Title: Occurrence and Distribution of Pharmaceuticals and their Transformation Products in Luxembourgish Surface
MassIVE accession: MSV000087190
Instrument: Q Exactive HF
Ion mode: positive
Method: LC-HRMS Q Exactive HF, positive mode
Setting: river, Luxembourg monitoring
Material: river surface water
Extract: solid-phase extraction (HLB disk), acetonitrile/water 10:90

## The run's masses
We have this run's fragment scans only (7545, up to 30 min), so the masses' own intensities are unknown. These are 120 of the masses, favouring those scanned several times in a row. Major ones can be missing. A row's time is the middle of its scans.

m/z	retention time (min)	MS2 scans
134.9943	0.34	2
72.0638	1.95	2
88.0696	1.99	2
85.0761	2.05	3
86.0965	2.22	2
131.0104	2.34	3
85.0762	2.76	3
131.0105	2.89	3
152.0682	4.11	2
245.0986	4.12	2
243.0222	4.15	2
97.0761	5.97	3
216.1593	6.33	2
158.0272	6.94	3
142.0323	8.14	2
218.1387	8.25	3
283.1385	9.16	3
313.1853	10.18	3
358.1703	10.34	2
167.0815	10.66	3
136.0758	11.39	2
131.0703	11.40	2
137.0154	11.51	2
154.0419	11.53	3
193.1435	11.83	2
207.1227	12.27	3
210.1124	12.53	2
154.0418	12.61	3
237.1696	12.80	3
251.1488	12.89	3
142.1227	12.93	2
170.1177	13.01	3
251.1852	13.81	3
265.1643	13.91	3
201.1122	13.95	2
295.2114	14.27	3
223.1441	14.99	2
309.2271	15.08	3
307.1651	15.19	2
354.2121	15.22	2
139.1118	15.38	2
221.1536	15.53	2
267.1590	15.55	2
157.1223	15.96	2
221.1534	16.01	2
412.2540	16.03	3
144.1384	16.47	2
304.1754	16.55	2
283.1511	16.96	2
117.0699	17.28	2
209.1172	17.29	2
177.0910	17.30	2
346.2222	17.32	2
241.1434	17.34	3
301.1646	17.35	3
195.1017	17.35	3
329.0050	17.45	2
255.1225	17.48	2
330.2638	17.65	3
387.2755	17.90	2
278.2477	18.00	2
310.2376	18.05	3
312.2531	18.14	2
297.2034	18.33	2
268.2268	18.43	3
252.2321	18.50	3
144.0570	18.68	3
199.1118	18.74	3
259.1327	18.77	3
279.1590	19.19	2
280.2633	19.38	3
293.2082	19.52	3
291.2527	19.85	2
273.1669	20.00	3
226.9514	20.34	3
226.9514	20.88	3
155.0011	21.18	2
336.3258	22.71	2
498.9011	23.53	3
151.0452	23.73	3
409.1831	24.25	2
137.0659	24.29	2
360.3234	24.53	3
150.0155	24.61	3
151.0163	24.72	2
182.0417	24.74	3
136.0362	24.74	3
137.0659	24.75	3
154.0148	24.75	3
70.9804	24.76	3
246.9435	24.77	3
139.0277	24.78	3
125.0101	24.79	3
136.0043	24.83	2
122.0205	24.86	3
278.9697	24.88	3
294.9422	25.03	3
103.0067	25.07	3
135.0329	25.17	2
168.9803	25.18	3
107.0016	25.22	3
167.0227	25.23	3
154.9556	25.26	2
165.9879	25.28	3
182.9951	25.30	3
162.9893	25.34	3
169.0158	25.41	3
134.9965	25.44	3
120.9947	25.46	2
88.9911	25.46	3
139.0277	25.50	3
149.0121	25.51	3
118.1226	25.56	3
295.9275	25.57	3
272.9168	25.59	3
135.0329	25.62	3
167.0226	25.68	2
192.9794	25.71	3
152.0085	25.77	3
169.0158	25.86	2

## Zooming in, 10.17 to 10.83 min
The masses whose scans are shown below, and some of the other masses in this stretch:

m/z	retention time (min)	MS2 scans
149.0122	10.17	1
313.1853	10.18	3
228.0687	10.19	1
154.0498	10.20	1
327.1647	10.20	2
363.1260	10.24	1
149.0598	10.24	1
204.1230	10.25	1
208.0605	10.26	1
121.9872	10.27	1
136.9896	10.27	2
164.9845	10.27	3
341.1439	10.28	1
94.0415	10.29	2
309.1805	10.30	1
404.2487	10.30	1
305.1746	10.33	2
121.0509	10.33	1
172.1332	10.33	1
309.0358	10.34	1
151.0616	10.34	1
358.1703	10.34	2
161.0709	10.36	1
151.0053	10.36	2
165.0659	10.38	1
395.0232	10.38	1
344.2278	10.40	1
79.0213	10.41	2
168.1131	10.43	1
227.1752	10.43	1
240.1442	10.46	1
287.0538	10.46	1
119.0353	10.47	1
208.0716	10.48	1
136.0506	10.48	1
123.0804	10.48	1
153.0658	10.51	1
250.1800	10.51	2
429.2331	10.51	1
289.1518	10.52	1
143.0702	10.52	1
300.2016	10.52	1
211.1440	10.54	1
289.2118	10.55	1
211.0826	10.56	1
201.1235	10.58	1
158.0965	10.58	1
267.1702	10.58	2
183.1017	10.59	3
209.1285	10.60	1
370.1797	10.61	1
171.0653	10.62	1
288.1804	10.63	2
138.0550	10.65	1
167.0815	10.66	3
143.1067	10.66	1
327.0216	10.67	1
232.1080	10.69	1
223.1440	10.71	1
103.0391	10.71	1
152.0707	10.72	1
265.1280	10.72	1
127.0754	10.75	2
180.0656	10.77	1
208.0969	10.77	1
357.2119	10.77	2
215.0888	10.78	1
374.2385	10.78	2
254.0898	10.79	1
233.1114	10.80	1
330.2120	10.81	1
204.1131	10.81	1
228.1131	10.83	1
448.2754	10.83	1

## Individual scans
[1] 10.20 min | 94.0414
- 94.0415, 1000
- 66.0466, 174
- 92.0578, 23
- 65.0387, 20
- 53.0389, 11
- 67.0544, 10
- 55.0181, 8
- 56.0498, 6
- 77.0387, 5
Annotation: Mass differences fit CO to 66.0466. Low-mass fragments fit 65.0387 C5H5+, 53.0389 C4H5+. No confident formula. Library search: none.

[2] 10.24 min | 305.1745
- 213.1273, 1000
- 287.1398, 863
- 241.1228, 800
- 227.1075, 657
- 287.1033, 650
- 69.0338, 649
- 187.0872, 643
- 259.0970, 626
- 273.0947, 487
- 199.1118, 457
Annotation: Ion formula probably C18H25O4+.
Peaks: 241.1228 C16H17O2+; 227.1075 C15H15O2+; 213.1273 C15H17O+ (loss of C3H8O3); 199.1118 C14H15O+; 69.0338 C4H5O+

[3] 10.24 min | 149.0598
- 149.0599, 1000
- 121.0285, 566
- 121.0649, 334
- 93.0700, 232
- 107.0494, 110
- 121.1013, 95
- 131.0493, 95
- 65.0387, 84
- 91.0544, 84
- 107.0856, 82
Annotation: Ion formula C9H9O2+; adduct and structure open.
Peaks: 149.0599 C9H9O2+ precursor; 131.0493 C9H7O+ (loss of H2O); 121.0649 C8H9O+ (loss of CO); 121.0285 C7H5O2+ (loss of C2H4); 107.0494 C7H7O+ (loss of C2H2O); 93.0700 C7H9+ (loss of C2O2); 91.0544 C7H7+ (loss of C2H2O2); 65.0387 C5H5+ (loss of C4H4O2)

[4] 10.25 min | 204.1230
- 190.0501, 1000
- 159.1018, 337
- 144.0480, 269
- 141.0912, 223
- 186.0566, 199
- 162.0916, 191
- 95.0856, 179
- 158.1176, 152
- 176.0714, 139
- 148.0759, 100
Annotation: Ion formula probably C9H18NO4+.

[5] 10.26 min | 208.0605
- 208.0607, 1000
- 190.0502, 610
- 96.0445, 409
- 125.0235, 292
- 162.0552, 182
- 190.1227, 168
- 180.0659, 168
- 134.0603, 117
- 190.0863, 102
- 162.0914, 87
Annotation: Ion formula C10H10NO4+; adduct and structure open.
Peaks: 208.0607 C10H10NO4+ precursor; 190.0502 C10H8NO3+ (loss of H2O); 180.0659 C9H10NO3+ (loss of CO); 162.0552 C9H8NO2+ (loss of CH2O2); 134.0603 C8H8NO+ (loss of C2H2O3); 125.0235 C6H5O3+ (loss of C4H5NO); 96.0445 C5H6NO+

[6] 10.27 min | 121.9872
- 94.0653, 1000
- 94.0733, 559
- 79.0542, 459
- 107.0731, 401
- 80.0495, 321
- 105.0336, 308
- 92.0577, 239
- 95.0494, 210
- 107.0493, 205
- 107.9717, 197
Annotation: No confident formula. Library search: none.

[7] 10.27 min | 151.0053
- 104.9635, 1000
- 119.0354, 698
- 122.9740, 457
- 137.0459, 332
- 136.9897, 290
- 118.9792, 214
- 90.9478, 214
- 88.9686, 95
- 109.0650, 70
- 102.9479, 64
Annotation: Likely iron adduct ion: FeC3H11O3+.

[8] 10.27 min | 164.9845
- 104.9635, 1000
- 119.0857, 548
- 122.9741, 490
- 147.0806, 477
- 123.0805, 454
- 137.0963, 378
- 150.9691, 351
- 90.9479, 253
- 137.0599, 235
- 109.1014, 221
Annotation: Likely iron adduct ion: FeC3H9O4+. This scan alone may not settle the call.

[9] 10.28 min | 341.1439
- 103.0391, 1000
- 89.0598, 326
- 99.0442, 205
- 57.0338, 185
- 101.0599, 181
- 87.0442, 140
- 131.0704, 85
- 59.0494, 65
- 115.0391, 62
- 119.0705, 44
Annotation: Ion formula probably C13H25O10+.
Peaks: 131.0704 C6H11O3+; 119.0705 C5H11O3+; 115.0391 C5H7O3+; 103.0391 C4H7O3+; 101.0599 C5H9O2+; 99.0442 C5H7O2+; 89.0598 C4H9O2+; 87.0442 C4H7O2+; 59.0494 C3H7O+; 57.0338 C3H5O+

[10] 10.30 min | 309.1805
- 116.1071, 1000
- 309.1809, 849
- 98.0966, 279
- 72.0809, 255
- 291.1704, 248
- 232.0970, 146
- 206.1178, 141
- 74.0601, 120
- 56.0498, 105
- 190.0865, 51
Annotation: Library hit: Diacetolol; C16H24N2O4; [M+H]+; N(CC(O)COc1ccc(NC(C)=O)cc1C(C)=O)C(C)C.
Peaks: 309.1809 C16H25N2O4+ precursor; 291.1704 C16H23N2O3+ (loss of H2O); 232.0970 C13H14NO3+; 190.0865 C11H12NO2+; 116.1071 C6H14NO+; 98.0966 C6H12N+; 74.0601 C3H8NO+; 72.0809 C4H10N+; 56.0498 C3H6N+

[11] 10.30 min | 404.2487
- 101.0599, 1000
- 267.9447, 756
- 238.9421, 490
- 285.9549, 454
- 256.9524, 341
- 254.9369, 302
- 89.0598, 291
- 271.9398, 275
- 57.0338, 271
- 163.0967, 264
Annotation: Ion C16H38NO10+, likely [M+NH4]+ of C16H34O10; structure open.

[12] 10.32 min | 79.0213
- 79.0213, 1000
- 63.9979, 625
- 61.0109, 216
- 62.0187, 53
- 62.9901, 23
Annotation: C2H6OS, seen as [M+H]+; assigned to Dimethyl sulfoxide, C[S+](C)[O-].
Peaks: 79.0213 C2H7OS+ precursor; 61.0109 C2H5S+ (loss of H2O)
Possible structures for C2H6OS [M+H]+ (probability): Dimethyl sulfoxide, C[S+](C)[O-] 0.90; none of these 0.10

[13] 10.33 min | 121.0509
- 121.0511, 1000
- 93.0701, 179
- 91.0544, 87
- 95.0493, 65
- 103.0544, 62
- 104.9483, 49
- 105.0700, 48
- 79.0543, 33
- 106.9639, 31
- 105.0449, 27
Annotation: Ion formula probably C5H5N4+.

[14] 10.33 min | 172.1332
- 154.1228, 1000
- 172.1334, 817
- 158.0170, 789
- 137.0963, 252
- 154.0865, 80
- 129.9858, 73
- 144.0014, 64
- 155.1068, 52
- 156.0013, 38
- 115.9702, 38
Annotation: Likely gabapentin, NCC1(CC(=O)O)CCCCC1 (C9H17NO2, [M+H]+). Class: Carboxylic acids and derivatives.
Peaks: 172.1334 C9H18NO2+ precursor; 155.1068 C9H15O2+ (loss of NH3); 154.1228 C9H16NO+ (loss of H2O); 137.0963 C9H13O+ (loss of H2O + NH3)
Possible structures for C9H17NO2 [M+H]+ (probability): gabapentin, NCC1(CC(=O)O)CCCCC1 0.81; none of these 0.19

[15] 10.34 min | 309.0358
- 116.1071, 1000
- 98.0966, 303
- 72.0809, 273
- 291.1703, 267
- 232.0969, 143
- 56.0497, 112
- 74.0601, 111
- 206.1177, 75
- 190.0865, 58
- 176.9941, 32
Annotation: Low-mass fragments fit 98.0966 C6H12N+, 74.0601 C3H8NO+, 72.0809 C4H10N+, 56.0497 C3H6N+. No confident formula. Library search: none.

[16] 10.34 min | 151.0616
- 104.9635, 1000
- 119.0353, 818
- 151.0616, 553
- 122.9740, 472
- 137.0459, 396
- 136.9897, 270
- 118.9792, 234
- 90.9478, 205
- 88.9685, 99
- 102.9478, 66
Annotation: Ion formula probably C6H7N4O+. The call may need more than this one scan. Some main peaks are unassigned, so the spectrum may be mixed.

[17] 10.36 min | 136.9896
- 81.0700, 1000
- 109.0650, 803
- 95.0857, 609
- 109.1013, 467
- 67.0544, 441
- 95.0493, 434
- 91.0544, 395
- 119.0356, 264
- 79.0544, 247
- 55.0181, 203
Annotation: Likely iron adduct ion: FeC2H9O3+. This scan alone may not settle the call.

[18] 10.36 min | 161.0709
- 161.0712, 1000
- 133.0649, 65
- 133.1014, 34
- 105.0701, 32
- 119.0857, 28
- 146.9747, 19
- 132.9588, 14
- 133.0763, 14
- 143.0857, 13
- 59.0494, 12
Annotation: Ion formula probably C9H9N2O+.

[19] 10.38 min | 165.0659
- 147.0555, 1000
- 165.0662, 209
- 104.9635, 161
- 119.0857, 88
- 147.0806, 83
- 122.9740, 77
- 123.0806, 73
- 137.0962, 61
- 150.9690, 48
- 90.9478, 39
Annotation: Ion C8H9N2O2+, likely [M+H]+ of C8H8N2O2; structure open.
Peaks: 165.0662 C8H9N2O2+ precursor; 147.0555 C8H7N2O+ (loss of H2O)

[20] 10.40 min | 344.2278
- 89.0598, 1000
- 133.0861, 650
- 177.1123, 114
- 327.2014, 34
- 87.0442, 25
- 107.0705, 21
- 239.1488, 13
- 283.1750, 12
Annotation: heptaethylene glycol, OCCOCCOCCOCCOCCOCCOCCO or a close isomer (C14H30O8, [M+NH4]+). Class: Organooxygen compounds.
Peaks: 177.1123 C8H17O4+; 133.0861 C6H13O3+; 89.0598 C4H9O2+
Possible structures for C14H30O8 [M+NH4]+ (probability): heptaethylene glycol, OCCOCCOCCOCCOCCOCCOCCO 0.48; none of these 0.52

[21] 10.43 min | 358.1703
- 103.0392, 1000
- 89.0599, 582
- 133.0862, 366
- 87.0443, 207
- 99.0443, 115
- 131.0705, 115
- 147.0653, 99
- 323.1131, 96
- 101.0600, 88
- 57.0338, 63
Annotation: Candidate ion formulas, none certain: C13H28NO10+ 0.57. If C13H28NO10+: fragments: 147.0653 C6H11O4+, 133.0862 C6H13O3+, 131.0705 C6H11O3+, 103.0392 C4H7O3+, 101.0600 C5H9O2+, 99.0443 C5H7O2+, 89.0599 C4H9O2+, 87.0443 C4H7O2+, 57.0338 C3H5O+. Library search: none.

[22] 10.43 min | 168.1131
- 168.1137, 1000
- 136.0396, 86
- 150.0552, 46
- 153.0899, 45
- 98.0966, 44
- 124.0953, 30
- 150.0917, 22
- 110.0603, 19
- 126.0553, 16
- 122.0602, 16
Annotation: Ion formula probably C8H14N3O+. The call may need more than this one scan.

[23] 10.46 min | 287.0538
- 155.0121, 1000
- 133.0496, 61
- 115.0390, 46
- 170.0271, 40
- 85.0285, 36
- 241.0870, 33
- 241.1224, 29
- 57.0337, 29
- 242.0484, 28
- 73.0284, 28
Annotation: Ion C10H12ClN4O4+, likely [M+H]+ of C10H11ClN4O4; structure open.
Peaks: 155.0121 C5H4ClN4+; 133.0496 C5H9O4+; 115.0390 C5H7O3+
Possible structures for C10H11ClN4O4 [M+H]+ (probability): 6-Chloropurine riboside, OCC1OC(n2cnc3c(Cl)ncnc32)C(O)C1O 0.14; none of these 0.86

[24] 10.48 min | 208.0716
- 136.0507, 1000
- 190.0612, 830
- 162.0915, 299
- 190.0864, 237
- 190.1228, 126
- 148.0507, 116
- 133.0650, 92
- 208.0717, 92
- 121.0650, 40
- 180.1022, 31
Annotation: Likely triazolopropionic acid, O=C(O)CCn1nc2ccccn2c1=O (C9H9N3O3, [M+H]+).
Peaks: 208.0717 C9H10N3O3+ precursor; 190.0612 C9H8N3O2+ (loss of H2O); 148.0507 C7H6N3O+ (loss of C2H4O2); 136.0507 C6H6N3O+ (loss of C3H4O2); 121.0650 C8H9O+ (loss of CHN3O2)
Possible structures for C9H9N3O3 [M+H]+ (probability): triazolopropionic acid, O=C(O)CCn1nc2ccccn2c1=O 0.70; none of these 0.30

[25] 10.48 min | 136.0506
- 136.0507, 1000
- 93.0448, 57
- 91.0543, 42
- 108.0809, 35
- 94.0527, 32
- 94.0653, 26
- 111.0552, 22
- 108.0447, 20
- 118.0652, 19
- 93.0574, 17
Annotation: Ion formula C6H6N3O+; adduct and structure open. Possibly formed in the source.

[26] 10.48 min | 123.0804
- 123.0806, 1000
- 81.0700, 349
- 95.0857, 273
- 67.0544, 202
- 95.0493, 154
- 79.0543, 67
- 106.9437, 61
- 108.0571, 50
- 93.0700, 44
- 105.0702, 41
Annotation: Ion formula C8H11O+; adduct and structure open.
Peaks: 123.0806 C8H11O+ precursor; 108.0571 C7H8O+•; 105.0702 C8H9+ (loss of H2O); 95.0857 C7H11+ (loss of CO); 95.0493 C6H7O+ (loss of C2H4); 93.0700 C7H9+ (loss of CH2O); 81.0700 C6H9+ (loss of C2H2O); 79.0543 C6H7+ (loss of C2H4O); 67.0544 C5H7+ (loss of C3H4O)

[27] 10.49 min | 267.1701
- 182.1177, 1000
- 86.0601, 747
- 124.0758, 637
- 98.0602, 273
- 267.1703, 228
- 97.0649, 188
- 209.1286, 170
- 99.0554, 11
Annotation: Ion C14H23N2O3+, likely [M+H]+ of C14H22N2O3; structure open.
Peaks: 267.1703 C14H23N2O3+ precursor; 209.1286 C11H17N2O2+ (loss of C3H6O); 182.1177 C10H16NO2+ (loss of C4H7NO); 124.0758 C7H10NO+; 98.0602 C5H8NO+; 97.0649 C6H9O+; 86.0601 C4H8NO+

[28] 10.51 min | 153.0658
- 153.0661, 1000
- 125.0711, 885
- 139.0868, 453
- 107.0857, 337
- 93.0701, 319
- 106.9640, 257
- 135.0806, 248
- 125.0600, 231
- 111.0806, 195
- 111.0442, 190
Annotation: Ion C7H9N2O2+, likely [M+H]+ of C7H8N2O2; structure open.

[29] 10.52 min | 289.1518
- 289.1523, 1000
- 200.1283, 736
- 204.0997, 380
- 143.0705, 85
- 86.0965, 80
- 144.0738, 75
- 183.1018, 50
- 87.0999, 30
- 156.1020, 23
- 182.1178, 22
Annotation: Elutes with scan 27, and together they fit one molecule, C14H22N2O3, as [M+H]+ there and [M+Na]+ here. The ion is then C14H22N2NaO3+.
Peaks: 289.1523 C14H22N2NaO3+ precursor; 204.0997 C10H15NNaO2+ (loss of C4H7NO); 200.1283 C10H18NO3+ (loss of C4H4NNa); 183.1018 C10H15O3+; 143.0705 C7H11O3+; 86.0965 C5H12N+

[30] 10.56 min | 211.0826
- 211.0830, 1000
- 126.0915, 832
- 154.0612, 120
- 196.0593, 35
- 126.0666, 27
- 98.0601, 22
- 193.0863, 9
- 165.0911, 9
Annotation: Ion formula probably C8H11N4O3+.

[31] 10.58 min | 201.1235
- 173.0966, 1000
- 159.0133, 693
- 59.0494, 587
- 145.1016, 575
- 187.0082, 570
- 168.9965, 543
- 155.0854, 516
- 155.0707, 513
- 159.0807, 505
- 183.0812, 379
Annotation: Ion formula probably C9H17N2O3+.

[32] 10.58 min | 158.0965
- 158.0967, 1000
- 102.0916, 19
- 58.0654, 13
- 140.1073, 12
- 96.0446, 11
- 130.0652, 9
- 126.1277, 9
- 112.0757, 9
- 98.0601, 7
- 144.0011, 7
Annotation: Ion formula C11H12N+; adduct and structure open. This scan alone may not settle the call.

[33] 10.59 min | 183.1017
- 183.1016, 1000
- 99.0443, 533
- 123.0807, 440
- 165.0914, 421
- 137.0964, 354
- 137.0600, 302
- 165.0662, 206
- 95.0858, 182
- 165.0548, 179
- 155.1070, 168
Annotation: Ion formula C10H15O3+; adduct and structure open.
Peaks: 183.1016 C10H15O3+ precursor; 165.0914 C10H13O2+ (loss of H2O); 155.1070 C9H15O2+ (loss of CO); 137.0964 C9H13O+ (loss of CH2O2); 137.0600 C8H9O2+ (loss of C2H6O); 123.0807 C8H11O+ (loss of C2H4O2); 99.0443 C5H7O2+ (loss of C5H8O); 95.0858 C7H11+ (loss of C3H4O3)

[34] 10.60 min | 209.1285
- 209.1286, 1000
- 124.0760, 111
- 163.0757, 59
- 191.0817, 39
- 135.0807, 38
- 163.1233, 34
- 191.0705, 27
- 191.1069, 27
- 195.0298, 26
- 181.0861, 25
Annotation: Ion formula probably C11H17N2O2+.
Peaks: 209.1286 C11H17N2O2+ precursor; 163.1233 C10H15N2+ (loss of CH2O2); 163.0757 C10H11O2+ (loss of CH6N2); 135.0807 C9H11O+ (loss of C2H6N2O); 124.0760 C7H10NO+ (loss of C4H7NO)

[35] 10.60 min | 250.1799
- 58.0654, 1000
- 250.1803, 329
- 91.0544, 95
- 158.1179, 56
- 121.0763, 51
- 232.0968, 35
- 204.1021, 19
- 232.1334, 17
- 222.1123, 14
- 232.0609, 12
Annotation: Ion C15H24NO2+, likely [M]+ of C15H24NO2; structure open.
Peaks: 250.1803 C15H24NO2+ precursor; 158.1179 C8H16NO2+ (loss of C7H8); 91.0544 C7H7+; 58.0654 C3H8N+
Possible structures (probability): C[N+](C)(CCCCCC(=O)O)Cc1ccccc1 as [M]+ (in silico) 0.16; N,O-Desmethyltramadol, CN(C)CC1CCCCC1(O)c1cccc(O)c1 as [M+H]+ 0.10; none of these 0.74

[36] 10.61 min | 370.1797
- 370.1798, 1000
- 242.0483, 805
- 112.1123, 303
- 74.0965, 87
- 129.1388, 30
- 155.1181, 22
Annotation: C17H27N3O4S, seen as [M+H]+; assigned to Amisulpride, CCN1CCCC1CNC(=O)c1cc(S(=O)(=O)CC)c(N)cc1OC. Class: Benzene and substituted derivatives.
Peaks: 370.1798 C17H28N3O4S+ precursor; 242.0483 C10H12NO4S+; 112.1123 C7H14N+; 74.0965 C4H12N+
Possible structures for C17H27N3O4S [M+H]+ (probability): Amisulpride, CCN1CCCC1CNC(=O)c1cc(S(=O)(=O)CC)c(N)cc1OC 0.97; none of these 0.03

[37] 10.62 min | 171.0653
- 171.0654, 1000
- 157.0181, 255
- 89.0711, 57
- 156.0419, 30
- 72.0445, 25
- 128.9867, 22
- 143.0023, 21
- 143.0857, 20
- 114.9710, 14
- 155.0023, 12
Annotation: Ion formula probably C8H11O4+. This ion alone may not settle the call.

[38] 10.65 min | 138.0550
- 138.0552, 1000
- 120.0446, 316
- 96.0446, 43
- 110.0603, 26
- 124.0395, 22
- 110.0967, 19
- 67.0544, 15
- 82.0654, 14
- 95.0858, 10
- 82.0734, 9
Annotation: Ion formula C7H8NO2+; adduct and structure open.
Peaks: 138.0552 C7H8NO2+ precursor; 124.0395 C6H6NO2+ (loss of CH2); 120.0446 C7H6NO+ (loss of H2O); 110.0603 C6H8NO+ (loss of CO); 96.0446 C5H6NO+ (loss of C2H2O); 82.0654 C5H8N+ (loss of C2O2); 67.0544 C5H7+ (loss of C2HNO2)

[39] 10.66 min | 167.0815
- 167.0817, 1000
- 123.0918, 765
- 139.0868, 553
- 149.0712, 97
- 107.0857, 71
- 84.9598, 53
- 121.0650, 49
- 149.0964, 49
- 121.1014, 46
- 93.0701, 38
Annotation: Ion C8H11N2O2+, likely [M+H]+ of C8H10N2O2; structure open. Class: Diazines.
Peaks: 167.0817 C8H11N2O2+ precursor; 149.0712 C8H9N2O+ (loss of H2O); 139.0868 C7H11N2O+ (loss of CO); 123.0918 C7H11N2+ (loss of CO2); 93.0701 C7H9+ (loss of CH2N2O2)

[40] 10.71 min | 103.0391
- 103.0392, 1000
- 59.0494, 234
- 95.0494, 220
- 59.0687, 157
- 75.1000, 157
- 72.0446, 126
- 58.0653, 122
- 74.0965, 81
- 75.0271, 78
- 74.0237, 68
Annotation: Ion C4H7O3+, likely [M+H]+ of C4H6O3; structure open.

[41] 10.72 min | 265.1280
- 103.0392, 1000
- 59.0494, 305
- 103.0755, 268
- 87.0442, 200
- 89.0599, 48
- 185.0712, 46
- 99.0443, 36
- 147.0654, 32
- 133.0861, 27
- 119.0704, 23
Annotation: Ion formula C11H21O7+; adduct and structure open.
Peaks: 103.0755 C5H11O2+; 103.0392 C4H7O3+; 89.0599 C4H9O2+; 87.0442 C4H7O2+; 59.0494 C3H7O+
Possible structures for C11H20O7 [M+H]+ (probability): 1,3,6,9,12,15-hexaoxacycloheptadecan-4-one, O=C1COCCOCCOCCOCCOCO1 0.06; 1,3,6,9,12,15-hexaoxacycloheptadecan-2-one, O=C1OCCOCCOCCOCCOCCO1 0.04; none of these 0.90

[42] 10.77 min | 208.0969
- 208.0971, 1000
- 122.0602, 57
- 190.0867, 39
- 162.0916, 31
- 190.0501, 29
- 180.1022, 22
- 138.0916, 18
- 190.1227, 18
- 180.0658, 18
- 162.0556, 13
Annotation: Ion formula C11H14NO3+; adduct and structure open.
Peaks: 208.0971 C11H14NO3+ precursor; 190.0867 C11H12NO2+ (loss of H2O); 180.1022 C10H14NO2+ (loss of CO); 180.0658 C9H10NO3+ (loss of C2H4); 162.0916 C10H12NO+ (loss of CH2O2); 162.0556 C9H8NO2+ (loss of C2H6O); 138.0916 C8H12NO+ (loss of C3H2O2); 122.0602 C7H8NO+ (loss of C4H6O2)

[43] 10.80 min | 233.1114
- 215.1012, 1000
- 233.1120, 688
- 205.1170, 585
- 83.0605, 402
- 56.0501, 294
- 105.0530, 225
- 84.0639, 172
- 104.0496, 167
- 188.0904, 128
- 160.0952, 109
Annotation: Ion formula C12H14N3O2+; adduct and structure open. The selected precursor is its M+1 isotope peak.

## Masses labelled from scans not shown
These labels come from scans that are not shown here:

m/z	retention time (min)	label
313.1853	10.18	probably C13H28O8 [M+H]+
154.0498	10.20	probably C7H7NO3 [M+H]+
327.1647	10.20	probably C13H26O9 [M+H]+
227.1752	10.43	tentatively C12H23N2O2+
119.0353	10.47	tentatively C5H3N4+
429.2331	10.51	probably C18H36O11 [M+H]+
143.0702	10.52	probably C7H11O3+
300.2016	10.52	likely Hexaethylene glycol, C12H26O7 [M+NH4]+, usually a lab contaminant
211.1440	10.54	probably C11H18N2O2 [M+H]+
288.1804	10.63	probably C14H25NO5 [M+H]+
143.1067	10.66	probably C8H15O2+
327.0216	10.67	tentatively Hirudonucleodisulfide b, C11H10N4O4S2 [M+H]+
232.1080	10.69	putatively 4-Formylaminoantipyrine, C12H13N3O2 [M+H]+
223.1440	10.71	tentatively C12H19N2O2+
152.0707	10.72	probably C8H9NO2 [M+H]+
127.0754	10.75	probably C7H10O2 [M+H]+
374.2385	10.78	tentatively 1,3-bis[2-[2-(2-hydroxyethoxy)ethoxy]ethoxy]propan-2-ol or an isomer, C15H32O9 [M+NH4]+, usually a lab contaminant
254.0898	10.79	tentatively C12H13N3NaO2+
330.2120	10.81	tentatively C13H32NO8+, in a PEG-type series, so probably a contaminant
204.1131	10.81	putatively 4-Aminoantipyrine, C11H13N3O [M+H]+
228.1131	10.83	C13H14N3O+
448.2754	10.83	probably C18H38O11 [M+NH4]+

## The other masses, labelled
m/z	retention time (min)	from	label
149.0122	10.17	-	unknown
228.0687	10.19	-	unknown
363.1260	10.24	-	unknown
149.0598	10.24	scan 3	C9H9O2+
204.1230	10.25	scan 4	tentatively C9H18NO4+
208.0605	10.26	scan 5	C10H10NO4+
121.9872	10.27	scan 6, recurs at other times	unknown (perhaps background, or a peak's tail)
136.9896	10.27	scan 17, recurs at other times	probably an iron adduct ion (perhaps background, or a peak's tail)
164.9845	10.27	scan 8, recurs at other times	probably an iron adduct ion (perhaps background, or a peak's tail)
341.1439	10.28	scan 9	tentatively C13H25O10+
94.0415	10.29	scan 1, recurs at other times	unknown (perhaps background, or a peak's tail)
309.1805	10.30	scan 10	putatively Diacetolol, C16H24N2O4 [M+H]+
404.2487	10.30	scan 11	probably C16H34O10 [M+NH4]+
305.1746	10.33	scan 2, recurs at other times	tentatively C18H25O4+ (perhaps background, or a peak's tail)
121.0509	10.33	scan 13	tentatively C5H5N4+
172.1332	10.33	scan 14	likely gabapentin, C9H17NO2 [M+H]+
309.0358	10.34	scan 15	unknown
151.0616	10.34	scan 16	tentatively C6H7N4O+ (the spectrum may be mixed)
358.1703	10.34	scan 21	unknown
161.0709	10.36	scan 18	tentatively C9H9N2O+
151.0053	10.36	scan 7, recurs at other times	probably an iron adduct ion (perhaps background, or a peak's tail)
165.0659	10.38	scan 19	probably C8H8N2O2 [M+H]+
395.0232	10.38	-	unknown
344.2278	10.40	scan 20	heptaethylene glycol or an isomer, C14H30O8 [M+NH4]+, usually a lab contaminant
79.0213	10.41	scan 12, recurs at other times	Dimethyl sulfoxide, C2H6OS [M+H]+, usually a lab contaminant (perhaps background, or a peak's tail)
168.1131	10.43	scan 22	tentatively C8H14N3O+
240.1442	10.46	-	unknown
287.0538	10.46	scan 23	probably C10H11ClN4O4 [M+H]+
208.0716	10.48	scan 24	likely triazolopropionic acid, C9H9N3O3 [M+H]+
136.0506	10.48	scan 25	probably C6H6N3O+
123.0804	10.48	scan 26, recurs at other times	C8H11O+ (perhaps background, or a peak's tail)
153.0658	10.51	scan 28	probably C7H8N2O2 [M+H]+
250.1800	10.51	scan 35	probably C15H24NO2 [M]+
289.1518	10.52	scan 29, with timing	probably [M+Na]+ of the molecule that gives 267.1702 (C14H22N2O3)
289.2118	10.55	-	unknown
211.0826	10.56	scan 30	tentatively C8H11N4O3+
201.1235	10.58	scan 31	tentatively C9H17N2O3+
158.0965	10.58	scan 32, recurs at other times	probably C11H12N+ (perhaps background, or a peak's tail)
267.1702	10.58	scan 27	probably C14H22N2O3 [M+H]+
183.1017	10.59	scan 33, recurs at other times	C10H15O3+ (perhaps background, or a peak's tail)
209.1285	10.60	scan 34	tentatively C11H17N2O2+
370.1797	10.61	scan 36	Amisulpride, C17H27N3O4S [M+H]+
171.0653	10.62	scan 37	tentatively C8H11O4+
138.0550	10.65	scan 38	C7H8NO2+
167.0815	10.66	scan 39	probably C8H10N2O2 [M+H]+
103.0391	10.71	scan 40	probably C4H6O3 [M+H]+
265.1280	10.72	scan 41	C11H21O7+
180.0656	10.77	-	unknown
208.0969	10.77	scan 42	C11H14NO3+
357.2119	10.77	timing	probably [M+H]+ of the molecule that gives 374.2385 (C15H32O9), usually a lab contaminant
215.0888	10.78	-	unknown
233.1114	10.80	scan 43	perhaps an isotope peak of C12H14N3O2+

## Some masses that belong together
- At 10.58 min, 2 masses probably come from one molecule, C14H22N2O3: 267.1702 [M+H]+ and 289.1518 [M+Na]+.
- At 10.78 min, 2 masses probably come from one molecule, tentatively 1,3-bis[2-[2-(2-hydroxyethoxy)ethoxy]ethoxy]propan-2-ol or an isomer (C15H32O9), usually a lab contaminant: 374.2385 [M+NH4]+ and 357.2119 [M+H]+.